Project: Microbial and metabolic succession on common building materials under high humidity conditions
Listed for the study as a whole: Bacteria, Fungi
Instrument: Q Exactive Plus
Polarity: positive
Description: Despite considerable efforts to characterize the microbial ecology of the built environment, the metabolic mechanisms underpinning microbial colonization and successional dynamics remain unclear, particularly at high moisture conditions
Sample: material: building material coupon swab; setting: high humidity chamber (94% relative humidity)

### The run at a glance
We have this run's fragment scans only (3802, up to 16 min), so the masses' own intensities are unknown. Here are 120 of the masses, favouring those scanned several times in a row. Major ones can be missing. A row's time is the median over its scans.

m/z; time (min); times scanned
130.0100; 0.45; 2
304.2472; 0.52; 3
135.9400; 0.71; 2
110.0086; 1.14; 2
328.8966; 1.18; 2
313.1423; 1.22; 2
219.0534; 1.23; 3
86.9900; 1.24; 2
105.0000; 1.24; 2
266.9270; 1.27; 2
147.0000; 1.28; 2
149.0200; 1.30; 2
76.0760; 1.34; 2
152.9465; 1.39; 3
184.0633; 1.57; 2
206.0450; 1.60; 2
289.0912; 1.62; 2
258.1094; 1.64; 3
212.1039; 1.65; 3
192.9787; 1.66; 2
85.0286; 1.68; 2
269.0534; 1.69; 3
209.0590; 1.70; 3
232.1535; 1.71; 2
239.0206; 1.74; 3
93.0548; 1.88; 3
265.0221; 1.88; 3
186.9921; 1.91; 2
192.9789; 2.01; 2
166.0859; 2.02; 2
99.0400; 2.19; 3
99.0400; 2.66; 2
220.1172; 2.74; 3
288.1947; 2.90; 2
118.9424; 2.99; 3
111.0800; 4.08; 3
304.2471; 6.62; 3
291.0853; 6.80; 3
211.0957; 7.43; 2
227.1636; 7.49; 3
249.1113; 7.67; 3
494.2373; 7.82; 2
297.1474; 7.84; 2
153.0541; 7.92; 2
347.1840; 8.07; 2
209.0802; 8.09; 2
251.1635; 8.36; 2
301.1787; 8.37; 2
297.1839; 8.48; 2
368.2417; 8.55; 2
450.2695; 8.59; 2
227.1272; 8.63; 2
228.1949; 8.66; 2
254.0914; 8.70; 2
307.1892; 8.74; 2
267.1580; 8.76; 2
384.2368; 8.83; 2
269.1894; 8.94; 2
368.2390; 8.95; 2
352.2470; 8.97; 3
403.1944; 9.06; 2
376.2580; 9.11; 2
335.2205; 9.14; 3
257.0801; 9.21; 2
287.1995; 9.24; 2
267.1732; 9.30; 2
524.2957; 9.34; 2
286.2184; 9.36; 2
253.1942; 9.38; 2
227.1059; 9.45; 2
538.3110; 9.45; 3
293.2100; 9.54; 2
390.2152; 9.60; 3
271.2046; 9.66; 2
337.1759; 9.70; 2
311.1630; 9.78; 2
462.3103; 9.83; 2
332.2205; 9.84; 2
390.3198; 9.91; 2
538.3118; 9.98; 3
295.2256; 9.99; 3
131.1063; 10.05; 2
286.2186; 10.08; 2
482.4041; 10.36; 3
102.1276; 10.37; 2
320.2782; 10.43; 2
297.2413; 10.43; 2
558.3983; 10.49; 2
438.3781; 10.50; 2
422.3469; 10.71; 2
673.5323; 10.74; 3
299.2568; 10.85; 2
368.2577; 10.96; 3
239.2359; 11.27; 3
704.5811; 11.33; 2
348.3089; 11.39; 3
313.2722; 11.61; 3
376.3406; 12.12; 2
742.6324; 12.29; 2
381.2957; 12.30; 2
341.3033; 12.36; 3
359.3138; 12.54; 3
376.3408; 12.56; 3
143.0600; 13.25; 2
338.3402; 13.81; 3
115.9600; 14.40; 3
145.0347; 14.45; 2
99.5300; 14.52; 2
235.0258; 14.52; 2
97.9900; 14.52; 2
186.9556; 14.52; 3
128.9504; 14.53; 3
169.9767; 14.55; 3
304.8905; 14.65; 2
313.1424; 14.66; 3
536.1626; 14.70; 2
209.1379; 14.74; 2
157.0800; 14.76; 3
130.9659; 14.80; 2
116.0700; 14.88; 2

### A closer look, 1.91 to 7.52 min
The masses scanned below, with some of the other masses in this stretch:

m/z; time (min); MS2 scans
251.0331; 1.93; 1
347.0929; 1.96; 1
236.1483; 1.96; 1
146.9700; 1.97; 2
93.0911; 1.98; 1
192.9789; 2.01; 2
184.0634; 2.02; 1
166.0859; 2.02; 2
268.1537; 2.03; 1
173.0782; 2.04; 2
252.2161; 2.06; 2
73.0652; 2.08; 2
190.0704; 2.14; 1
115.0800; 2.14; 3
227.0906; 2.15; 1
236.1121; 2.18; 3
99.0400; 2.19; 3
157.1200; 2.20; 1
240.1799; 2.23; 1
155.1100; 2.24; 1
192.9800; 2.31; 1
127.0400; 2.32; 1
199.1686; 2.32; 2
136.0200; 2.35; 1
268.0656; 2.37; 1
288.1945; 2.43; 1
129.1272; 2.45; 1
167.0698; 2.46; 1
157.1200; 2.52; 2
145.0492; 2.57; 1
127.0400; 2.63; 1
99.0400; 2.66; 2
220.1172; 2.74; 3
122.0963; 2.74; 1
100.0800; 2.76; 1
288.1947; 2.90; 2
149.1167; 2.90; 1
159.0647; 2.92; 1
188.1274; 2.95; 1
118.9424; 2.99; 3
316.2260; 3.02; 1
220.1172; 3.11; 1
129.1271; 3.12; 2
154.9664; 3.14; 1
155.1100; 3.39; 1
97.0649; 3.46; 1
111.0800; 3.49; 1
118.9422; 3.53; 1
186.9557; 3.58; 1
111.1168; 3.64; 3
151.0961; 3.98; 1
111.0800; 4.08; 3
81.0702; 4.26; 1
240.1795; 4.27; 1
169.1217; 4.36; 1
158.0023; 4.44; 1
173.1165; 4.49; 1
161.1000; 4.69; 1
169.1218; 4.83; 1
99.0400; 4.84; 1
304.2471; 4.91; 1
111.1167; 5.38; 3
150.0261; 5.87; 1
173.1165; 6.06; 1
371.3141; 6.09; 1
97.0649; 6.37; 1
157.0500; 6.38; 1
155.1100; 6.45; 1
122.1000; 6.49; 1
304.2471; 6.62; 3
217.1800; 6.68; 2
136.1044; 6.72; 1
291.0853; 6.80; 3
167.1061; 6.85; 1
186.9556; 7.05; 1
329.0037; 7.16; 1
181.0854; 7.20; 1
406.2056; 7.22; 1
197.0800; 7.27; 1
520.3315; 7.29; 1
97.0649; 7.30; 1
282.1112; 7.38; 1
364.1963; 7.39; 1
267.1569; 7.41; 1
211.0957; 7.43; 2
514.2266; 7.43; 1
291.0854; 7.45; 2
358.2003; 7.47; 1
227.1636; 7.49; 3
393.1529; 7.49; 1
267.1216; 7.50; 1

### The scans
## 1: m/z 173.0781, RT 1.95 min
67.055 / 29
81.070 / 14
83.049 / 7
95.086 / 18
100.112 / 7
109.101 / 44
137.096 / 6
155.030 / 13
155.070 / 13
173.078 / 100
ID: Best ion formula, uncertain: C6H14NaO4+. This scan alone may not settle the call.

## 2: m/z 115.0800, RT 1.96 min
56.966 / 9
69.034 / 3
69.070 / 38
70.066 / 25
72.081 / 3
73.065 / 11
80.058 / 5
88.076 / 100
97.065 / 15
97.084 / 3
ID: No confident match or formula.

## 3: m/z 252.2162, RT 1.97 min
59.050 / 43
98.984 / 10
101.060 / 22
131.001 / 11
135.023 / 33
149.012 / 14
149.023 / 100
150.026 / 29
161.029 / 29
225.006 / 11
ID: Unknown.

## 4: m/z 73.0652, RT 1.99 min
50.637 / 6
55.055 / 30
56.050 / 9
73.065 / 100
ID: Ion formula C4H9O+; adduct and structure open. Possibly formed in the source.
Peaks:
- m/z 55.055 C4H7+ (loss of H2O)
- m/z 73.065 C4H9O+ precursor

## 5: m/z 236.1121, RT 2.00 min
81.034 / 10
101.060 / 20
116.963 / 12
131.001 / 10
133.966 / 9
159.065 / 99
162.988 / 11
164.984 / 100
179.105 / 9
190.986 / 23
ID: Best ion formula, uncertain: C9H18NO6+.

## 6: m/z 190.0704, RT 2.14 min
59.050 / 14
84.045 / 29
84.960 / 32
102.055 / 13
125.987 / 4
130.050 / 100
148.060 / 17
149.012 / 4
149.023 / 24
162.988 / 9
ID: Likely formula C7H11NO5 ([M+H]+, ion C7H12NO5+). Likely class: Carboxylic acids and derivatives.
Candidates for C7H11NO5 [M+H]+, with the chance of each:
- N-acetyl-dl-glutamic acid, CC(=O)NC(CCC(=O)O)C(=O)O 34%
- something else 66%
Peaks:
- m/z 59.050 C3H7O+
- m/z 84.045 C4H6NO+
- m/z 102.055 C4H8NO2+ (loss of C3H4O3)
- m/z 130.050 C5H8NO3+ (loss of C2H4O2)
- m/z 148.060 C5H10NO4+ (loss of C2H2O)

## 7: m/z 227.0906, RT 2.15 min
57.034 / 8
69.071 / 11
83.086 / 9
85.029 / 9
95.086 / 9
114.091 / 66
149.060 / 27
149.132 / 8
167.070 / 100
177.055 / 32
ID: Likely formula C11H14O5 ([M+H]+, ion C11H15O5+).
Peaks:
- m/z 57.034 C3H5O+
- m/z 69.071 C5H9+
- m/z 83.086 C6H11+
- m/z 85.029 C4H5O2+
- m/z 95.086 C7H11+
- m/z 149.060 C9H9O2+ (loss of C2H6O3)
- m/z 167.070 C9H11O3+ (loss of C2H4O2)
- m/z 177.055 C10H9O3+

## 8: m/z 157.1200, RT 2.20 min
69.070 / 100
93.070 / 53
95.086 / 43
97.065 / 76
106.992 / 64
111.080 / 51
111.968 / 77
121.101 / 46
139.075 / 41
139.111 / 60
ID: Ion formula C9H17O2+; adduct and structure open.
Peaks:
- m/z 69.070 C5H9+ (loss of C4H8O2)
- m/z 93.070 C7H9+
- m/z 95.086 C7H11+ (loss of C2H6O2)
- m/z 97.065 C6H9O+ (loss of C3H8O)
- m/z 111.080 C7H11O+ (loss of C2H6O)
- m/z 121.101 C9H13+ (loss of 2 H2O)
- m/z 139.111 C9H15O+ (loss of H2O)

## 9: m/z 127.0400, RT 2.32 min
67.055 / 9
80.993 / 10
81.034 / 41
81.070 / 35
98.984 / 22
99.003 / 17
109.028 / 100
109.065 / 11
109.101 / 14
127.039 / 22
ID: Ion formula C6H7O3+; adduct and structure open.
Peaks:
- m/z 81.034 C5H5O+ (loss of CH2O2)
- m/z 109.028 C6H5O2+ (loss of H2O)
- m/z 127.039 C6H7O3+ precursor

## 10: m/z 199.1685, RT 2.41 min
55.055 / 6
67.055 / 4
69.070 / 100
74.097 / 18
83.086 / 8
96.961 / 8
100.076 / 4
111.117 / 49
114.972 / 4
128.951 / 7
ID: Likely formula C12H22O2 ([M+H]+, ion C12H23O2+).
Peaks:
- m/z 55.055 C4H7+
- m/z 67.055 C5H7+
- m/z 69.070 C5H9+
- m/z 83.086 C6H11+
- m/z 111.117 C8H15+ (loss of C4H8O2)

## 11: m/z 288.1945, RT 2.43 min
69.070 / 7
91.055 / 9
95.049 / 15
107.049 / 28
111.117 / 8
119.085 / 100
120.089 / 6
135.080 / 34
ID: Likely formula C18H22O2 ([M+NH4]+, ion C18H26NO2+).
Candidates for C18H22O2 [M+NH4]+, with the chance of each:
- Dicumyl peroxide, CC(C)(OOC(C)(C)c1ccccc1)c1ccccc1 10%
- something else 90%
Peaks:
- m/z 69.070 C5H9+
- m/z 91.055 C7H7+
- m/z 95.049 C6H7O+
- m/z 107.049 C7H7O+
- m/z 111.117 C8H15+
- m/z 119.085 C9H11+
- m/z 135.080 C9H11O+

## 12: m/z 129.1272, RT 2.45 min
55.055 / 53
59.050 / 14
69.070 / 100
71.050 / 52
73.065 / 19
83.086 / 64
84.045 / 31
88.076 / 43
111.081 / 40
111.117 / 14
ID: Likely formula C8H16O ([M+H]+, ion C8H17O+).
Candidates for C8H16O [M+H]+, with the chance of each:
- 1-Octen-3-ol, C=CC(O)CCCCC 10%
- 3,4-dimethylhexanal, CCC(C)C(C)CC=O 3%
- something else 87%
Peaks:
- m/z 55.055 C4H7+ (loss of C4H10O)
- m/z 59.050 C3H7O+ (loss of C5H10)
- m/z 69.070 C5H9+ (loss of C3H8O)
- m/z 71.050 C4H7O+ (loss of C4H10)
- m/z 73.065 C4H9O+ (loss of C4H8)
- m/z 83.086 C6H11+ (loss of C2H6O)
- m/z 111.117 C8H15+ (loss of H2O)

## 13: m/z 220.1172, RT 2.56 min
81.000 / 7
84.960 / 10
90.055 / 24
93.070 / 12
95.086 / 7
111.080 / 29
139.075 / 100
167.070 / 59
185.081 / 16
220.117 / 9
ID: Ion formula C9H18NO5+; adduct and structure open.
Peaks:
- m/z 93.070 C7H9+
- m/z 95.086 C7H11+
- m/z 111.080 C7H11O+
- m/z 139.075 C8H11O2+
- m/z 167.070 C9H11O3+ (loss of 2 H2O + NH3)
- m/z 185.081 C9H13O4+ (loss of H2O + NH3)
- m/z 220.117 C9H18NO5+ precursor

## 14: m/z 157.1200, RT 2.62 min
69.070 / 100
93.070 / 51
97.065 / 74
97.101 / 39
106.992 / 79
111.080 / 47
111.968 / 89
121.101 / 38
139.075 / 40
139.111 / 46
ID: Ion formula C9H17O2+; adduct and structure open.
Peaks:
- m/z 69.070 C5H9+ (loss of C4H8O2)
- m/z 93.070 C7H9+
- m/z 97.065 C6H9O+ (loss of C3H8O)
- m/z 97.101 C7H13+ (loss of C2H4O2)
- m/z 111.080 C7H11O+ (loss of C2H6O)
- m/z 121.101 C9H13+ (loss of 2 H2O)
- m/z 139.111 C9H15O+ (loss of H2O)

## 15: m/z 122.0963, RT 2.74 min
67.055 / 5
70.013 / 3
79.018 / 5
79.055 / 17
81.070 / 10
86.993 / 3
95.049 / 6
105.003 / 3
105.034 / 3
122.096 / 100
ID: Ion formula C8H12N+; adduct and structure open.
Peaks:
- m/z 67.055 C5H7+ (loss of C3H5N)
- m/z 79.055 C6H7+ (loss of C2H5N)
- m/z 81.070 C6H9+ (loss of C2H3N)
- m/z 122.096 C8H12N+ precursor

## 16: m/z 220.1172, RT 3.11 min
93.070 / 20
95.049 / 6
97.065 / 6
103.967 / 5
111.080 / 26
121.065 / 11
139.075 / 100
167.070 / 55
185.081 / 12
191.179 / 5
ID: Likely formula C9H14O5 ([M+NH4]+, ion C9H18NO5+).
Candidates for C9H14O5 [M+NH4]+, with the chance of each:
- 4-oxononanedioic acid, O=C(O)CCCCC(=O)CCC(=O)O 8%
- 5-oxononanedioic acid, O=C(O)CCCC(=O)CCCC(=O)O 5%
- something else 87%
Peaks:
- m/z 93.070 C7H9+
- m/z 95.049 C6H7O+
- m/z 97.065 C6H9O+
- m/z 111.080 C7H11O+
- m/z 121.065 C8H9O+
- m/z 139.075 C8H11O2+
- m/z 167.070 C9H11O3+ (loss of 2 H2O + NH3)
- m/z 185.081 C9H13O4+ (loss of H2O + NH3)

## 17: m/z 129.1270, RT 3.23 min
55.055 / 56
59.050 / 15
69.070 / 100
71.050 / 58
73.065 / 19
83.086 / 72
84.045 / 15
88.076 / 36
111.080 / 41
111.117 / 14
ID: Likely formula C8H16O ([M+H]+, ion C8H17O+).
Candidates for C8H16O [M+H]+, with the chance of each:
- 1-Octen-3-ol, C=CC(O)CCCCC 10%
- 3,4-dimethylhexanal, CCC(C)C(C)CC=O 3%
- something else 87%
Peaks:
- m/z 55.055 C4H7+ (loss of C4H10O)
- m/z 59.050 C3H7O+ (loss of C5H10)
- m/z 69.070 C5H9+ (loss of C3H8O)
- m/z 71.050 C4H7O+ (loss of C4H10)
- m/z 73.065 C4H9O+ (loss of C4H8)
- m/z 83.086 C6H11+ (loss of C2H6O)
- m/z 111.117 C8H15+ (loss of H2O)

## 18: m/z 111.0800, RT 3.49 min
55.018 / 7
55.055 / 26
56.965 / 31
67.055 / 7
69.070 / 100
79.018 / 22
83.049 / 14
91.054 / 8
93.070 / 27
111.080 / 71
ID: Ion formula C7H11O+; adduct and structure open.
Peaks:
- m/z 55.018 C3H3O+ (loss of C4H8)
- m/z 55.055 C4H7+ (loss of C3H4O)
- m/z 67.055 C5H7+ (loss of C2H4O)
- m/z 69.070 C5H9+ (loss of C2H2O)
- m/z 83.049 C5H7O+ (loss of C2H4)
- m/z 93.070 C7H9+ (loss of H2O)
- m/z 111.080 C7H11O+ precursor

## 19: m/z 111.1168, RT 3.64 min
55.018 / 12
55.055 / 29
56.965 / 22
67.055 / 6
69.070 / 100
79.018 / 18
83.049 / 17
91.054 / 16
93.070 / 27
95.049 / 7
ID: Ion formula C8H15+; adduct and structure open.
Peaks:
- m/z 55.055 C4H7+ (loss of C4H8)
- m/z 67.055 C5H7+ (loss of C3H8)
- m/z 69.070 C5H9+ (loss of C3H6)

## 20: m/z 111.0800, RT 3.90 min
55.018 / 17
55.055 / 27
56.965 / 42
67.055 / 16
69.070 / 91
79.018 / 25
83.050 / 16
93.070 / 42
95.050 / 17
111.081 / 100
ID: Ion formula C7H11O+; adduct and structure open.
Candidates for C7H10O [M+H]+, with the chance of each:
- 4-methylhexa-3,5-dien-2-one, C=CC(C)=CC(C)=O 5%
- hepta-3,5-dien-2-one, CC=CC=CC(C)=O 5%
- something else 90%
Peaks:
- m/z 55.018 C3H3O+ (loss of C4H8)
- m/z 55.055 C4H7+ (loss of C3H4O)
- m/z 67.055 C5H7+ (loss of C2H4O)
- m/z 69.070 C5H9+ (loss of C2H2O)
- m/z 83.050 C5H7O+ (loss of C2H4)
- m/z 93.070 C7H9+ (loss of H2O)
- m/z 95.050 C6H7O+ (loss of CH4)
- m/z 111.081 C7H11O+ precursor

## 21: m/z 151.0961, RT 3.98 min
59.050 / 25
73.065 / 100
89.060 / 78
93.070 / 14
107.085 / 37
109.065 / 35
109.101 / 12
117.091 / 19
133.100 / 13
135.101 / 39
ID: Likely formula C6H14O4 ([M+H]+, ion C6H15O4+).
Candidates for C6H14O4 [M+H]+, with the chance of each:
- Triethylene glycol, OCCOCCOCCO 26%
- 1-ethoxy-2-(2-hydroperoxyethoxy)ethane, CCOCCOCCOO 13%
- something else 61%
Peaks:
- m/z 59.050 C3H7O+ (loss of C3H8O3)
- m/z 73.065 C4H9O+ (loss of C2H6O3)
- m/z 89.060 C4H9O2+ (loss of C2H6O2)

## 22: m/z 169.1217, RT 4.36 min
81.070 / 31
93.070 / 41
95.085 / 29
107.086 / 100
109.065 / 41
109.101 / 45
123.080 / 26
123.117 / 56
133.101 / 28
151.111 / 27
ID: Likely formula C10H16O2 ([M+H]+, ion C10H17O2+).
Peaks:
- m/z 81.070 C6H9+ (loss of C4H8O2)
- m/z 93.070 C7H9+ (loss of C3H8O2)
- m/z 95.085 C7H11+ (loss of C3H6O2)
- m/z 107.086 C8H11+ (loss of C2H6O2)
- m/z 109.065 C7H9O+ (loss of C3H8O)
- m/z 109.101 C8H13+ (loss of C2H4O2)
- m/z 123.080 C8H11O+ (loss of C2H6O)
- m/z 123.117 C9H15+ (loss of CH2O2)
- m/z 133.101 C10H13+ (loss of 2 H2O)
- m/z 151.111 C10H15O+ (loss of H2O)

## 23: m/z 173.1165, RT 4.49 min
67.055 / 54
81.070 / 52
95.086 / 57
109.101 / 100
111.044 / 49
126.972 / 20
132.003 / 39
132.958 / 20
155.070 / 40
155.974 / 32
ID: Likely formula C9H16O3 ([M+H]+, ion C9H17O3+).
Candidates for C9H16O3 [M+H]+, with the chance of each:
- Hexacyclonate, O=C(O)CC1(CO)CCCCC1 7%
- 2-hydroxy-1,2,3-trimethylcyclopentane-1-carboxylic acid, CC1CCC(C)(C(=O)O)C1(C)O 4%
- 6-hydroxy-2,2-dimethylcyclohexane-1-carboxylic acid, CC1(C)CCCC(O)C1C(=O)O 3%
- something else 86%
Peaks:
- m/z 67.055 C5H7+
- m/z 81.070 C6H9+ (loss of C3H8O3)
- m/z 95.086 C7H11+ (loss of C2H6O3)
- m/z 109.101 C8H13+ (loss of CH2O2 + H2O)
- m/z 111.044 C6H7O2+

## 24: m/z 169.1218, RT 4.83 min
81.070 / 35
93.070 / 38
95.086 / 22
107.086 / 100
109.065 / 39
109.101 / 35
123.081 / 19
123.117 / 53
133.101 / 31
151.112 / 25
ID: Likely formula C10H16O2 ([M+H]+, ion C10H17O2+).
Peaks:
- m/z 81.070 C6H9+ (loss of C4H8O2)
- m/z 93.070 C7H9+ (loss of C3H8O2)
- m/z 95.086 C7H11+ (loss of C3H6O2)
- m/z 107.086 C8H11+ (loss of C2H6O2)
- m/z 109.065 C7H9O+ (loss of C3H8O)
- m/z 109.101 C8H13+ (loss of C2H4O2)
- m/z 123.081 C8H11O+ (loss of C2H6O)
- m/z 123.117 C9H15+ (loss of CH2O2)
- m/z 133.101 C10H13+ (loss of 2 H2O)
- m/z 151.112 C10H15O+ (loss of H2O)

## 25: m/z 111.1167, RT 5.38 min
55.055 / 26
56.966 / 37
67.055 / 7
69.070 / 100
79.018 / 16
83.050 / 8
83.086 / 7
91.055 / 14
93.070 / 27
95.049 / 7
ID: Ion formula C8H15+; adduct and structure open.
Peaks:
- m/z 55.055 C4H7+ (loss of C4H8)
- m/z 67.055 C5H7+ (loss of C3H8)
- m/z 69.070 C5H9+ (loss of C3H6)
- m/z 83.086 C6H11+ (loss of C2H4)

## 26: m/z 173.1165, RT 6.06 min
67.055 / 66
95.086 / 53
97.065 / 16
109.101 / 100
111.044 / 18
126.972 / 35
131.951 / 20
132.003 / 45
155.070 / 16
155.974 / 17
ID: Likely formula C9H16O3 ([M+H]+, ion C9H17O3+).
Peaks:
- m/z 67.055 C5H7+
- m/z 95.086 C7H11+ (loss of C2H6O3)
- m/z 97.065 C6H9O+ (loss of C3H8O2)
- m/z 109.101 C8H13+ (loss of CH2O2 + H2O)
- m/z 111.044 C6H7O2+

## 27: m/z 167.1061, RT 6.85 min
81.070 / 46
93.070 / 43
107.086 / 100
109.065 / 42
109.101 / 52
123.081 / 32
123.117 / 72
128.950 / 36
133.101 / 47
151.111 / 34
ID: Likely formula C10H14O2 ([M+H]+, ion C10H15O2+).
Candidates for C10H14O2 [M+H]+, with the chance of each:
- Nepetalactone, CC1=COC(=O)C2C(C)CCC12 7%
- Wine lactone, CC1=CC2OC(=O)C(C)C2CC1 4%
- something else 89%
Peaks:
- m/z 81.070 C6H9+ (loss of C4H6O2)
- m/z 93.070 C7H9+ (loss of C3H6O2)
- m/z 107.086 C8H11+ (loss of C2H4O2)
- m/z 109.065 C7H9O+ (loss of C3H6O)
- m/z 109.101 C8H13+ (loss of C2H2O2)
- m/z 123.081 C8H11O+ (loss of C2H4O)
- m/z 123.117 C9H15+ (loss of CO2)

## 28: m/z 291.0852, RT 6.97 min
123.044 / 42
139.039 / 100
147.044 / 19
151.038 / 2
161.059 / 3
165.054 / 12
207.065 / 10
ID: [M+H]+ of epicatechin (C15H14O6); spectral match. Oc1cc(O)c2c(c1)OC(c1ccc(O)c(O)c1)C(O)C2 Could also be 3`,4,4`,5,7-Pentahydroxyflavan (Oc1cc(O)c2c(c1)OC(c1ccc(O)c(O)c1)CC2O).
Peaks:
- m/z 123.044 C7H7O2+
- m/z 139.039 C7H7O3+
- m/z 147.044 C9H7O2+
- m/z 151.038 C8H7O3+
- m/z 161.059 C10H9O2+
- m/z 165.054 C9H9O3+
- m/z 207.065 C11H11O4+ (loss of C4H4O2)

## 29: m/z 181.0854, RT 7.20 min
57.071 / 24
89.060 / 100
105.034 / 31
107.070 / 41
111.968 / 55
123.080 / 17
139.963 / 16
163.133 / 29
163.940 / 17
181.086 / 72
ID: Likely formula C10H12O3 ([M+H]+, ion C10H13O3+). Likely class: Benzene and substituted derivatives.
Peaks:
- m/z 57.071 C4H9+
- m/z 89.060 C4H9O2+ (loss of C6H4O)
- m/z 105.034 C7H5O+ (loss of C3H8O2)
- m/z 123.080 C8H11O+ (loss of C2H2O2)
- m/z 181.086 C10H13O3+ precursor

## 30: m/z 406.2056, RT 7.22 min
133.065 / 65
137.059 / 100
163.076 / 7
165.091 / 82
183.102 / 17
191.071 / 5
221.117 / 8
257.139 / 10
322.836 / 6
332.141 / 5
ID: Likely formula C18H28O9 ([M+NH4]+, ion C18H32NO9+).
Candidates for C18H28O9 [M+NH4]+, with the chance of each:
- COc1cc(CCCO)ccc1OC(CO)COC1OCC(O)C(O)C1O 48%
- something else 52%
Peaks:
- m/z 133.065 C9H9O+
- m/z 137.059 C8H9O2+
- m/z 163.076 C10H11O2+
- m/z 165.091 C10H13O2+
- m/z 183.102 C10H15O3+
- m/z 191.071 C11H11O3+
- m/z 221.117 C13H17O3+
- m/z 257.139 C13H21O5+

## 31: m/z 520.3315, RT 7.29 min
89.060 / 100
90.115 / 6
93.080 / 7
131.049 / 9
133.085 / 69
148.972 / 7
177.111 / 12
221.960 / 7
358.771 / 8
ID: Best structure, with high confidence: undecaethylene glycol, OCCOCCOCCOCCOCCOCCOCCOCCOCCOCCOCCO (C22H46O12, [M+NH4]+).
Candidates for C22H46O12 [M+NH4]+, with the chance of each:
- undecaethylene glycol, OCCOCCOCCOCCOCCOCCOCCOCCOCCOCCOCCO 93%
- something else 7%
Peaks:
- m/z 89.060 C4H9O2+ (*CCOCCO)
- m/z 131.049 C9H7O+
- m/z 133.085 C6H13O3+ (*CCOCCOCCO)
- m/z 177.111 C8H17O4+ (*CCOCCOCCOCCO)

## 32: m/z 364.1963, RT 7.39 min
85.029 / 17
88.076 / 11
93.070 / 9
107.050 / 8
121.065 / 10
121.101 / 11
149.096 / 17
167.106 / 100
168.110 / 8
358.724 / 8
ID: Likely formula C16H26O8 ([M+NH4]+, ion C16H30NO8+).
Peaks:
- m/z 85.029 C4H5O2+
- m/z 93.070 C7H9+
- m/z 107.050 C7H7O+
- m/z 121.065 C8H9O+
- m/z 121.101 C9H13+
- m/z 149.096 C10H13O+
- m/z 167.106 C10H15O2+

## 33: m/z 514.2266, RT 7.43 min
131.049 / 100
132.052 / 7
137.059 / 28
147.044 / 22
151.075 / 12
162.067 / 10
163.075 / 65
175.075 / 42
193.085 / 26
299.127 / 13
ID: Likely formula C24H32O11 ([M+NH4]+, ion C24H36NO11+).
Peaks:
- m/z 131.049 C9H7O+
- m/z 137.059 C8H9O2+
- m/z 147.044 C9H7O2+
- m/z 151.075 C9H11O2+
- m/z 162.067 C10H10O2+•
- m/z 163.075 C10H11O2+
- m/z 175.075 C11H11O2+
- m/z 193.085 C11H13O3+

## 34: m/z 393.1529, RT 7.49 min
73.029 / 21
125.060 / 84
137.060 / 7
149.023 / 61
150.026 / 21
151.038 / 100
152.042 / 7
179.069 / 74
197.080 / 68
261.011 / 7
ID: Ion formula C20H25O8+; adduct and structure open. Likely class: Organooxygen compounds.
Peaks:
- m/z 73.029 C3H5O2+
- m/z 125.060 C7H9O2+
- m/z 137.060 C8H9O2+
- m/z 149.023 C8H5O3+
- m/z 151.038 C8H7O3+
- m/z 179.069 C10H11O3+
- m/z 197.080 C10H13O4+

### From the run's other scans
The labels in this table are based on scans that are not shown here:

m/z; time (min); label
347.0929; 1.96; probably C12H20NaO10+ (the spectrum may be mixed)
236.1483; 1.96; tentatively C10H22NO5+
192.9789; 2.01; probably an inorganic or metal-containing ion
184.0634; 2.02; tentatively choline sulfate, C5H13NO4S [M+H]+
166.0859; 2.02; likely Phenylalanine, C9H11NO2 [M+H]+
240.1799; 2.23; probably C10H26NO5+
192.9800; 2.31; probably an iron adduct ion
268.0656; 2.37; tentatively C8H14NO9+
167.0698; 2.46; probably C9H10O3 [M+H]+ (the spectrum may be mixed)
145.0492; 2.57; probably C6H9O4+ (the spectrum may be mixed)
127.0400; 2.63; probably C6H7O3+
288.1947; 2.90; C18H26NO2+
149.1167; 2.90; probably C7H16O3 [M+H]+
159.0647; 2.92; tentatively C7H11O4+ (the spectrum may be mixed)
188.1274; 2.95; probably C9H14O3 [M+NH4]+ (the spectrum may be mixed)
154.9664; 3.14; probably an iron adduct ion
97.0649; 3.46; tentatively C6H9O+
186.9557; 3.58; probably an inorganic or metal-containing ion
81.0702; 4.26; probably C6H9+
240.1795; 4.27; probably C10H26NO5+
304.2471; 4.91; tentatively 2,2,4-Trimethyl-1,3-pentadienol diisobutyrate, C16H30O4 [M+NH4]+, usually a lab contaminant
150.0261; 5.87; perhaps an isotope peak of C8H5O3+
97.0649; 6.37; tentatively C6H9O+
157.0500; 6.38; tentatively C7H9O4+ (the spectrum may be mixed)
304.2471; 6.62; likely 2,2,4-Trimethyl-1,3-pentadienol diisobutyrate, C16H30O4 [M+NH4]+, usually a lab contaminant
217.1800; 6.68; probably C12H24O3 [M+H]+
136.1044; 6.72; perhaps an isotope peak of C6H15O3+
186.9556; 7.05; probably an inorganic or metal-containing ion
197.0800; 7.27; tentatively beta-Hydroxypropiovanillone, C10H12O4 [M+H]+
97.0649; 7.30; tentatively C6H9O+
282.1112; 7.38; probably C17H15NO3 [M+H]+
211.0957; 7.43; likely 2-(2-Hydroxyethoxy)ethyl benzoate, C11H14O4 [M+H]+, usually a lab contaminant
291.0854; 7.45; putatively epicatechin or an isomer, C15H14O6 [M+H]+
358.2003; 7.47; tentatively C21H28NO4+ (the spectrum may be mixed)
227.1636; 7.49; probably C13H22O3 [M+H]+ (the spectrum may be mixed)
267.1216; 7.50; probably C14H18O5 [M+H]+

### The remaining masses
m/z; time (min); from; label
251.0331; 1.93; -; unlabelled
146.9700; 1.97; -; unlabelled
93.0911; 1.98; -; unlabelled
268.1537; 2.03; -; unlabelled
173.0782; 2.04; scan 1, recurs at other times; tentatively C6H14NaO4+ (perhaps background, or a peak's tail)
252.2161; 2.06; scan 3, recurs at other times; unlabelled (perhaps background, or a peak's tail)
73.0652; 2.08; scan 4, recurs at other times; C4H9O+ (perhaps background, or a peak's tail)
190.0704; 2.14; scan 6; probably C7H11NO5 [M+H]+
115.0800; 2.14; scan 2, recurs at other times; unlabelled (perhaps background, or a peak's tail)
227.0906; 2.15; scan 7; probably C11H14O5 [M+H]+
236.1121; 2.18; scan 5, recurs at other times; tentatively C9H18NO6+ (perhaps background, or a peak's tail)
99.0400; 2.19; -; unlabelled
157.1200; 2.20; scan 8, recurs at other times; C9H17O2+ (perhaps background, or a peak's tail)
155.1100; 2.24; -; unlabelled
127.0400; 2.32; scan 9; C6H7O3+
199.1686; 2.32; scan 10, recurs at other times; probably C12H22O2 [M+H]+ (perhaps background, or a peak's tail)
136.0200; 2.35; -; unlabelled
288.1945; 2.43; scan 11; probably C18H22O2 [M+NH4]+
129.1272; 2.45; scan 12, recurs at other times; probably C8H16O [M+H]+ (perhaps background, or a peak's tail)
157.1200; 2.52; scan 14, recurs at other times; C9H17O2+ (perhaps background, or a peak's tail)
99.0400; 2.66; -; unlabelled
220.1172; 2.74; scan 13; C9H18NO5+
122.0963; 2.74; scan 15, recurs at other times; C8H12N+ (perhaps background, or a peak's tail)
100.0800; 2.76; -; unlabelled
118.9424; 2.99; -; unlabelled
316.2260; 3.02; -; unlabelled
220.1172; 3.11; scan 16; probably C9H14O5 [M+NH4]+
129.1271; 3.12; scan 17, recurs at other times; probably C8H16O [M+H]+ (perhaps background, or a peak's tail)
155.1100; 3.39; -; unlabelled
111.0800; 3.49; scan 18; C7H11O+
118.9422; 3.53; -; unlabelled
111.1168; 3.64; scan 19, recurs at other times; C8H15+ (perhaps background, or a peak's tail)
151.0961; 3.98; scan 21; probably C6H14O4 [M+H]+
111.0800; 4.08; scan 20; C7H11O+
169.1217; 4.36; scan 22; probably C10H16O2 [M+H]+
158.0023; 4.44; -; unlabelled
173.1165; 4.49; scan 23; probably C9H16O3 [M+H]+
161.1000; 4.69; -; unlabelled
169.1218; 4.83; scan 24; probably C10H16O2 [M+H]+
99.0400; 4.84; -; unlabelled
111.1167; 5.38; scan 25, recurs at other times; C8H15+ (perhaps background, or a peak's tail)
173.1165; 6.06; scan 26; probably C9H16O3 [M+H]+
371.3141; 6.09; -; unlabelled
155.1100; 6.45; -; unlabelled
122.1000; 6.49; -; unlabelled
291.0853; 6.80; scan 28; putatively epicatechin or an isomer, C15H14O6 [M+H]+
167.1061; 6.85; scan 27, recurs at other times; probably C10H14O2 [M+H]+ (perhaps background, or a peak's tail)
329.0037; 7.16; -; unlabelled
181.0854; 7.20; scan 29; probably C10H12O3 [M+H]+
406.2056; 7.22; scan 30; probably C18H28O9 [M+NH4]+
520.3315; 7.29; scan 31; undecaethylene glycol, C22H46O12 [M+NH4]+, usually a lab contaminant
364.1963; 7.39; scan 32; probably C16H26O8 [M+NH4]+
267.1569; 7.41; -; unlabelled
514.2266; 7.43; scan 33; probably C24H32O11 [M+NH4]+
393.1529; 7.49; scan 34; C20H25O8+